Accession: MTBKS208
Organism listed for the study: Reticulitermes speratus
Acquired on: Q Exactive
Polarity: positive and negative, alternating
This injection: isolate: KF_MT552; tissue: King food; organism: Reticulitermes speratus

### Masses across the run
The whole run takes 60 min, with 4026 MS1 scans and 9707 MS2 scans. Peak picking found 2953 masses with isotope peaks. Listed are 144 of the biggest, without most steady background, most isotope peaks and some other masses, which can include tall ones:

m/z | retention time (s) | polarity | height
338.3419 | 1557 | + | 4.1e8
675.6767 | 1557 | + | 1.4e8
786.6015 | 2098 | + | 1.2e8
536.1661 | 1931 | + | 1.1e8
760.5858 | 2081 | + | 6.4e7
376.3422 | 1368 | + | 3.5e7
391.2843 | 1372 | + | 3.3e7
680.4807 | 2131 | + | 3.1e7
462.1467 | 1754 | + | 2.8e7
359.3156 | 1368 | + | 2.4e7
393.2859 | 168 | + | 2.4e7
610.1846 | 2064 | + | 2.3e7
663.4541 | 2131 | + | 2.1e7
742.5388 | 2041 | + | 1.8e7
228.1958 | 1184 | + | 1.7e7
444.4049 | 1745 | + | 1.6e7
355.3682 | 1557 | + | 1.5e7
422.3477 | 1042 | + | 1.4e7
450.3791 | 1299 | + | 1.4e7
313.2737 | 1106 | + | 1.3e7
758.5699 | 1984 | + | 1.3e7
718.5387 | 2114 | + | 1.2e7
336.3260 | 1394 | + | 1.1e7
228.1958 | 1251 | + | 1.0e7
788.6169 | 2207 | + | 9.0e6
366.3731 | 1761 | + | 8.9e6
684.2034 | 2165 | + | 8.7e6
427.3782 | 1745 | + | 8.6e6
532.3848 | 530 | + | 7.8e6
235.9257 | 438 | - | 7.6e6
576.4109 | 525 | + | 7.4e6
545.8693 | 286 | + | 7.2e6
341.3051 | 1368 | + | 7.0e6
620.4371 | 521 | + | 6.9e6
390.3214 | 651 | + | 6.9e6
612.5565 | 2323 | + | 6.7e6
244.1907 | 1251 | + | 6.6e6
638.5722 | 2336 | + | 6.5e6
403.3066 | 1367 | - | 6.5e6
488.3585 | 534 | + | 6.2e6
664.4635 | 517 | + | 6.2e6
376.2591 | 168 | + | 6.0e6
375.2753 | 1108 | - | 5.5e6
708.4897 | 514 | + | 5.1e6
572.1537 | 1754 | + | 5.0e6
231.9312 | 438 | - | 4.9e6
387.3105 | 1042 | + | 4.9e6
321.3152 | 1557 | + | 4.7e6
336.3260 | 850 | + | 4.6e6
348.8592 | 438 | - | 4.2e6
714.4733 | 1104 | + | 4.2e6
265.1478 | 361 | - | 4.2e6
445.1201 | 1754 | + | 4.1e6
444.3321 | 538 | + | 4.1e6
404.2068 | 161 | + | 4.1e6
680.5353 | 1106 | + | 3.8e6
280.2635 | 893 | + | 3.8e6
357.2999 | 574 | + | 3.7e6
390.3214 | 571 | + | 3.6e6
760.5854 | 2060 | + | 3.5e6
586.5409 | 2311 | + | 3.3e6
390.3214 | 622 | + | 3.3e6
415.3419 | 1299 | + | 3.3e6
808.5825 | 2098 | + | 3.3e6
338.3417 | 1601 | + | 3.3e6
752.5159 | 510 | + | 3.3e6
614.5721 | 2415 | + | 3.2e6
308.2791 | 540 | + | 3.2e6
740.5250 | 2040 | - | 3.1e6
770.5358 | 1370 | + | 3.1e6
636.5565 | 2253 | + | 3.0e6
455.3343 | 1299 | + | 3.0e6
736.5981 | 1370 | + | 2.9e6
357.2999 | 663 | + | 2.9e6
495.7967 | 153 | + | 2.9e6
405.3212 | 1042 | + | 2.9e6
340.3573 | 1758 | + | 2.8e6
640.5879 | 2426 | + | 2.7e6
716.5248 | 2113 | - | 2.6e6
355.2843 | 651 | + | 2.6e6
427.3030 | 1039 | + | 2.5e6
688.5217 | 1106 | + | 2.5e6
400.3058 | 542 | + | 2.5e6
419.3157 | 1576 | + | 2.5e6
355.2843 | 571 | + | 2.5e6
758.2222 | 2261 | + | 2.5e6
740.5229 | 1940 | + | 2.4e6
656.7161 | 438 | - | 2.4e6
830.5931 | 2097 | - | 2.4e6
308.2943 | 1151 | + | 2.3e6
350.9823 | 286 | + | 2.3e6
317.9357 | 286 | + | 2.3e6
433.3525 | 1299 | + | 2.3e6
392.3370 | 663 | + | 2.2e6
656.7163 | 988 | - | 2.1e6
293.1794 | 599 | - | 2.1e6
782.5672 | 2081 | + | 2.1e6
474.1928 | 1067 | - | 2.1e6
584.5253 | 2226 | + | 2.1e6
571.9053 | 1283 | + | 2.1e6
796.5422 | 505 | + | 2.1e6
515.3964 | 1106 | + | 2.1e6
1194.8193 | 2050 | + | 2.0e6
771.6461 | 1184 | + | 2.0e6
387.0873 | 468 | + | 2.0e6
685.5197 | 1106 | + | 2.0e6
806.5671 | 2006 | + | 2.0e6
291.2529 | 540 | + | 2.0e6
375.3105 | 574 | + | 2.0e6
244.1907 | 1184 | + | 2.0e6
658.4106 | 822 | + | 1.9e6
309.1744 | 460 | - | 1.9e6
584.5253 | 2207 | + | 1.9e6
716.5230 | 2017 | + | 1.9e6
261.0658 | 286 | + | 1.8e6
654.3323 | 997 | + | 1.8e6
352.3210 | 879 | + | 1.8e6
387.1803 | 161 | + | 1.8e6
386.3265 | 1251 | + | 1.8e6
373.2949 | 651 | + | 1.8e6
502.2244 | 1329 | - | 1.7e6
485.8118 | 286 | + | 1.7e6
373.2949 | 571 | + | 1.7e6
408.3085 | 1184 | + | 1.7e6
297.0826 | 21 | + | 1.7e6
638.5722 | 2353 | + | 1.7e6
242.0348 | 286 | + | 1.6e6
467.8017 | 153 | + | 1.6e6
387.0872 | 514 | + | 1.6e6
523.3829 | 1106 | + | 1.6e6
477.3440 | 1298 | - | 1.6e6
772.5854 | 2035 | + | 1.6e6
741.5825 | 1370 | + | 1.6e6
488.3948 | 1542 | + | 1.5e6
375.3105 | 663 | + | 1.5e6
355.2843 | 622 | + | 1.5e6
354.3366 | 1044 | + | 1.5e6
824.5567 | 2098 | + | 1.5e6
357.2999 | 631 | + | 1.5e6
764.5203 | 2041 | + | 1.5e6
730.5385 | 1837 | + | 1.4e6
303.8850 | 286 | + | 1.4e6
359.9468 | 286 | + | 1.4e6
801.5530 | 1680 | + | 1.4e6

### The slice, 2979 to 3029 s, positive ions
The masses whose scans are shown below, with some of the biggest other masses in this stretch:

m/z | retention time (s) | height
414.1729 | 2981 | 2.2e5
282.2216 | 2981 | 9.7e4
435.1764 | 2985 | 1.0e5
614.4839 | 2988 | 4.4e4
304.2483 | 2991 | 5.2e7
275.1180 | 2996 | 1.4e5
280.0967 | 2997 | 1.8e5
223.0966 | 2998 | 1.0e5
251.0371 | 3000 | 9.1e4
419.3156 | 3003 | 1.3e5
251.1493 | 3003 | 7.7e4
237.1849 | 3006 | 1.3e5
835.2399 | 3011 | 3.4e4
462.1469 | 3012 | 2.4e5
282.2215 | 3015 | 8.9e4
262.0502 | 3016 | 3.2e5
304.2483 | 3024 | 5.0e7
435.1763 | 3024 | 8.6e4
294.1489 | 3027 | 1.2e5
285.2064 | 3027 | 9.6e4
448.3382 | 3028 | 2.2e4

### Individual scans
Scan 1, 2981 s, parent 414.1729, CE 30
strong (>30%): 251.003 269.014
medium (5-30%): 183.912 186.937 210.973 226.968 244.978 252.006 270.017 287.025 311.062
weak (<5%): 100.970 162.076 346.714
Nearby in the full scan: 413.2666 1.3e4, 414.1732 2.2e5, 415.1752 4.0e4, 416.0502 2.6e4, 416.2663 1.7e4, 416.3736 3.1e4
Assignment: Reads as iron adduct ion (FeC16H38O6S+).

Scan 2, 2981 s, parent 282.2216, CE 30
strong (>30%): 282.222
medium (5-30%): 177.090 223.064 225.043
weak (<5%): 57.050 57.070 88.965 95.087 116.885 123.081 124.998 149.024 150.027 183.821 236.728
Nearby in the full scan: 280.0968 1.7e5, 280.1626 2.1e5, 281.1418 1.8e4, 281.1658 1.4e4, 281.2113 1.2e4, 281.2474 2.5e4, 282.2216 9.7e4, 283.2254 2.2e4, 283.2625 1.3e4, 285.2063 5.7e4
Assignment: Reads as siloxane background ion. A better scan would help confirm this.

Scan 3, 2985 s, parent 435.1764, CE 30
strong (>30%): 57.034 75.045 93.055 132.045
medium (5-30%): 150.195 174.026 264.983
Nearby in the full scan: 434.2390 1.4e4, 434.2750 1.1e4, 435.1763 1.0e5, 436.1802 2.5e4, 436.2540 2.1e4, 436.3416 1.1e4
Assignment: Tentative composition C21H27N2O8+.
Chance of each structure for C21H26N2O8 [M+H]+: 0.18 O=C(Nc1ccc(Cc2ccc(NC(=O)OCC(O)CO)cc2)cc1)OCC(O)CO (in silico); 0.82 not listed
Annotated peaks: m/z 57.034 C3H5O+; m/z 75.045 C3H7O2+; m/z 93.055 C3H9O3+; m/z 132.045 C8H6NO+

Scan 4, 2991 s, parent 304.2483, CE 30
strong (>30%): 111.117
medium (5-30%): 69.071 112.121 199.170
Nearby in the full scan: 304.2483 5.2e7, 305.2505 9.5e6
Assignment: Likely 2,2,4-Trimethyl-1,3-pentadienol diisobutyrate, CC(C)C(=O)OCC(C)(C)C(OC(=O)C(C)C)C(C)C (C16H30O4, [M+NH4]+).
Chance of each structure for C16H30O4 [M+NH4]+: 0.87 2,2,4-Trimethyl-1,3-pentadienol diisobutyrate, CC(C)C(=O)OCC(C)(C)C(OC(=O)C(C)C)C(C)C; 0.04 (3-butanoyloxy-2,2,4-trimethylpentyl) butanoate, CCCC(=O)OCC(C)(C)C(OC(=O)CCC)C(C)C; 0.09 not listed
Annotated peaks: m/z 69.071 C5H9+; m/z 111.117 C8H15+ (loss of C8H19NO4); m/z 199.170 C12H23O2+ (loss of C4H11NO2)

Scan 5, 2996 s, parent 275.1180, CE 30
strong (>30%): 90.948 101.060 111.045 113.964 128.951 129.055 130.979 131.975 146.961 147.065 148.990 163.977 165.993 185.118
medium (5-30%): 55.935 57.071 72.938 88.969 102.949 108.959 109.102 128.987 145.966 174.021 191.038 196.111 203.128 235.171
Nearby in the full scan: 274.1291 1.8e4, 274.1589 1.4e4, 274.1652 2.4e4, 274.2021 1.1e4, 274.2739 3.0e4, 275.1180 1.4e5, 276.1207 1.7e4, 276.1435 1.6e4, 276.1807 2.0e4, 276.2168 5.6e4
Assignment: Reads as iron adduct ion (FeC11H25NO3+).

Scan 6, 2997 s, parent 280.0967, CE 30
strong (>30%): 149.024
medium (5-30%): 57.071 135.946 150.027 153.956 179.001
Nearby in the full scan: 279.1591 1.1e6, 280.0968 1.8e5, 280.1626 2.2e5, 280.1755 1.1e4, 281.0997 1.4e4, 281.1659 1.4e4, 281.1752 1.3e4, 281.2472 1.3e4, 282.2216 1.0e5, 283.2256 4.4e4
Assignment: Tentative formulas, best first: C17H14NO3+ 0.60. The first would be C17H13NO3 as [M+H]+. The spectrum may be mixed.

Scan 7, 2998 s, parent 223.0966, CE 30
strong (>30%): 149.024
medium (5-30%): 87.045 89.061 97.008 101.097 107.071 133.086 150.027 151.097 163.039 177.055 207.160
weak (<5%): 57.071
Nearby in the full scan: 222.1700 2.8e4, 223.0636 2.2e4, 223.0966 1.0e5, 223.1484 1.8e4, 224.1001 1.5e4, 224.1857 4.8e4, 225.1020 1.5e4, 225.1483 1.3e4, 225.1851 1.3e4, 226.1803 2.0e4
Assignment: Likely Diethyl phthalate, CCOC(=O)c1ccccc1C(=O)OCC (C12H14O4, [M+H]+).
Chance of each structure for C12H14O4 [M+H]+: 0.85 Diethyl phthalate, CCOC(=O)c1ccccc1C(=O)OCC; 0.15 not listed
Annotated peaks: m/z 57.071 C4H9+ (loss of C8H6O4); m/z 87.045 C4H7O2+ (loss of C8H8O2); m/z 89.061 C4H9O2+ (loss of C8H6O2); m/z 107.071 C4H11O3+ (loss of C8H4O); m/z 149.024 C8H5O3+ (loss of C4H10O); m/z 163.039 C9H7O3+ (loss of C3H8O); m/z 177.055 C10H9O3+ (loss of C2H6O)

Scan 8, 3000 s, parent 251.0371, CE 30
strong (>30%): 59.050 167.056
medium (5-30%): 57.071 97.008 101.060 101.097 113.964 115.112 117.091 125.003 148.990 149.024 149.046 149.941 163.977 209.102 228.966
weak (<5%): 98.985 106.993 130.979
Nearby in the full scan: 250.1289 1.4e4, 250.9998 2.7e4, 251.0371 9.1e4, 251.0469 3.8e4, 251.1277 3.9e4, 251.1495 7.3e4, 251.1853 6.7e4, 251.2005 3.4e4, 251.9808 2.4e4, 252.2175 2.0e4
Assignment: Not annotated. The spectrum may be mixed.

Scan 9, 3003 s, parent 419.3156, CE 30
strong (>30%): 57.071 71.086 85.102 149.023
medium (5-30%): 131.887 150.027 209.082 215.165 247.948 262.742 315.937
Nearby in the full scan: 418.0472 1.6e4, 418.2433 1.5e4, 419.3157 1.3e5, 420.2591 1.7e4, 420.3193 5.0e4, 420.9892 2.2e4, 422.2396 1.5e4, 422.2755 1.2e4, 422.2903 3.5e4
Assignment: Ion C26H43O4+, likely [M+H]+ of C26H42O4; structure open. Likely class: Benzene and substituted derivatives.
Annotated peaks: m/z 57.071 C4H9+; m/z 71.086 C5H11+; m/z 85.102 C6H13+; m/z 149.023 C8H5O3+; m/z 209.082 C11H13O4+; m/z 215.165 C12H23O3+

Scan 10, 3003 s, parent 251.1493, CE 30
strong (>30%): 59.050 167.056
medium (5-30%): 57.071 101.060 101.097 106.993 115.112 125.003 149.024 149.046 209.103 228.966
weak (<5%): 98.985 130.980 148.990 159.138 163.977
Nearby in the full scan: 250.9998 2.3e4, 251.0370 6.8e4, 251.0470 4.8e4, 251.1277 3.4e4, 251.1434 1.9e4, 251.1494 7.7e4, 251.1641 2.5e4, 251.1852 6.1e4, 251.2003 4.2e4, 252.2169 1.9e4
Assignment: No annotation. The spectrum may be mixed.

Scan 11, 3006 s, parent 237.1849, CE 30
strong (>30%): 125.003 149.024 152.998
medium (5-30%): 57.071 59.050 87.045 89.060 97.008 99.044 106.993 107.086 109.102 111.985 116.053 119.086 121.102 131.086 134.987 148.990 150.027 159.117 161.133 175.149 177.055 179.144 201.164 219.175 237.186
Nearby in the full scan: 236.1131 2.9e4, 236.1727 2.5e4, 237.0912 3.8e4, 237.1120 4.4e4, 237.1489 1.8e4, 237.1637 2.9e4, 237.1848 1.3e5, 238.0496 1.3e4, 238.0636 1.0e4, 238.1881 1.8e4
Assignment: Ion C15H25O2+, likely [M+H]+ of C15H24O2; structure open. Much of the strong signal is not assigned to this ion.

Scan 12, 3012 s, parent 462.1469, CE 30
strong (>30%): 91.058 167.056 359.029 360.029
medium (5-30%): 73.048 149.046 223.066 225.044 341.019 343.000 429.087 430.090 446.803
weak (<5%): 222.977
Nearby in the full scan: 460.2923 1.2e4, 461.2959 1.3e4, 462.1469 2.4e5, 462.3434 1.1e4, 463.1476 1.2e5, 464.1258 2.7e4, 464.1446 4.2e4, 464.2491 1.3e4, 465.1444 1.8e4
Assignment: Reads as siloxane background ion.

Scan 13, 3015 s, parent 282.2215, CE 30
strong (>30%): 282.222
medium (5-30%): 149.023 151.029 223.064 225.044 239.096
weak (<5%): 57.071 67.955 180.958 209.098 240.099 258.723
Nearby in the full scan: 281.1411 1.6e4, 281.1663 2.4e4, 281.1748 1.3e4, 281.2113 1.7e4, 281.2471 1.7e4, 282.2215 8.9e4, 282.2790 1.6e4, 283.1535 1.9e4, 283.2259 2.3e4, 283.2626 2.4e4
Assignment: Reads as siloxane background ion. A better scan would help confirm this.

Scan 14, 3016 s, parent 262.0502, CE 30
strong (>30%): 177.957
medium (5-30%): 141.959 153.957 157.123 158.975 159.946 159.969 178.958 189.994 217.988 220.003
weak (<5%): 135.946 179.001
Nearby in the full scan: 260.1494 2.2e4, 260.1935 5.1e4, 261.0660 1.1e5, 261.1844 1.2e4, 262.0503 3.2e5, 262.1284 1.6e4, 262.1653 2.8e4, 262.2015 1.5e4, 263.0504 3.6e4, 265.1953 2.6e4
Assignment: Reads as iron adduct ion (FeC9H18O5+).

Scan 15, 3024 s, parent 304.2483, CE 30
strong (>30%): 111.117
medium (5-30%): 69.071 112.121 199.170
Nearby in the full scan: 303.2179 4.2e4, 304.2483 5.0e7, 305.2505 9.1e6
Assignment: Likely 2,2,4-Trimethyl-1,3-pentadienol diisobutyrate, CC(C)C(=O)OCC(C)(C)C(OC(=O)C(C)C)C(C)C (C16H30O4, [M+NH4]+).
Chance of each structure for C16H30O4 [M+NH4]+: 0.87 2,2,4-Trimethyl-1,3-pentadienol diisobutyrate, CC(C)C(=O)OCC(C)(C)C(OC(=O)C(C)C)C(C)C; 0.04 (3-butanoyloxy-2,2,4-trimethylpentyl) butanoate, CCCC(=O)OCC(C)(C)C(OC(=O)CCC)C(C)C; 0.09 not listed
Annotated peaks: m/z 69.071 C5H9+; m/z 111.117 C8H15+ (loss of C8H19NO4); m/z 199.170 C12H23O2+ (loss of C4H11NO2)

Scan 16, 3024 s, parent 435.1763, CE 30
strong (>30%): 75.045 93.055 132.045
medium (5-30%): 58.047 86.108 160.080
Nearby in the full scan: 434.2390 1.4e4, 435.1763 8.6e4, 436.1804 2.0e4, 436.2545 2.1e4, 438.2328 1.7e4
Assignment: Tentative composition C21H27N2O8+. This ion alone may not settle the call.
Annotated peaks: m/z 75.045 C3H7O2+; m/z 93.055 C3H9O3+; m/z 132.045 C8H6NO+

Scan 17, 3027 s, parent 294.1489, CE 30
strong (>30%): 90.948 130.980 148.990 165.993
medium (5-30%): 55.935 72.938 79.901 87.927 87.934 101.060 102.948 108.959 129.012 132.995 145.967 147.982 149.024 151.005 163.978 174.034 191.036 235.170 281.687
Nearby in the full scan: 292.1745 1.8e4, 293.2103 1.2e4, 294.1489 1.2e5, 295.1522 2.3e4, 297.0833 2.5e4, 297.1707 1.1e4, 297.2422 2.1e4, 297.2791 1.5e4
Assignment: Reads as iron adduct ion (FeC12H30O4+).

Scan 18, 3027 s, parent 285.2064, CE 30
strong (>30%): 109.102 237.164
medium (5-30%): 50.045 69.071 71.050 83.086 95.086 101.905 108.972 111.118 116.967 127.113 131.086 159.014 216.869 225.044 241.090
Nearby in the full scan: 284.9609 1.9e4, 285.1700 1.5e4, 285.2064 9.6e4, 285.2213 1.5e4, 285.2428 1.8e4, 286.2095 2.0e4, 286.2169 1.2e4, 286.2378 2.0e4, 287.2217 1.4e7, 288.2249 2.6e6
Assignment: No annotation.

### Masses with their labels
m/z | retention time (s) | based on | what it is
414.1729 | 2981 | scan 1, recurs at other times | probably an iron adduct ion (perhaps background, or a peak's tail)
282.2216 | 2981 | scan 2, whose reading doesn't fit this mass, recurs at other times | unlabelled (perhaps background, or a peak's tail)
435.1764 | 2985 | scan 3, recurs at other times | tentatively C21H27N2O8+ (perhaps background, or a peak's tail)
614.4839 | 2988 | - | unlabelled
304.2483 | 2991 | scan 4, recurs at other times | likely 2,2,4-Trimethyl-1,3-pentadienol diisobutyrate, C16H30O4 [M+NH4]+, usually a lab contaminant (perhaps background, or a peak's tail)
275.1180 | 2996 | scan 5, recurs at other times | probably an iron adduct ion (perhaps background, or a peak's tail)
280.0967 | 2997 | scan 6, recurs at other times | unlabelled (perhaps background, or a peak's tail)
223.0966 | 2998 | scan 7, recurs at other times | likely Diethyl phthalate, C12H14O4 [M+H]+, usually a lab contaminant (perhaps background, or a peak's tail)
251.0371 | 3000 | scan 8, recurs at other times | unlabelled (perhaps background, or a peak's tail)
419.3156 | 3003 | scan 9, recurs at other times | probably C26H42O4 [M+H]+ (perhaps background, or a peak's tail)
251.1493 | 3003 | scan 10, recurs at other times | unlabelled (perhaps background, or a peak's tail)
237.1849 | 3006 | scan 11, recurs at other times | probably C15H24O2 [M+H]+ (the spectrum may be mixed) (perhaps background, or a peak's tail)
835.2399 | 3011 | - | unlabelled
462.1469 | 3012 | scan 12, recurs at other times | probably a siloxane background ion (perhaps background, or a peak's tail)
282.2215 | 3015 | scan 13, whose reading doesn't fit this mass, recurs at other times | unlabelled (perhaps background, or a peak's tail)
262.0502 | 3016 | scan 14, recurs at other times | probably an iron adduct ion (perhaps background, or a peak's tail)
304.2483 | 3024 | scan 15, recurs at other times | likely 2,2,4-Trimethyl-1,3-pentadienol diisobutyrate, C16H30O4 [M+NH4]+, usually a lab contaminant (perhaps background, or a peak's tail)
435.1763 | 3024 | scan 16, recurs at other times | tentatively C21H27N2O8+ (perhaps background, or a peak's tail)
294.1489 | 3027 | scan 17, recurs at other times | probably an iron adduct ion (perhaps background, or a peak's tail)
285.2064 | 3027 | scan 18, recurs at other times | unlabelled (perhaps background, or a peak's tail)
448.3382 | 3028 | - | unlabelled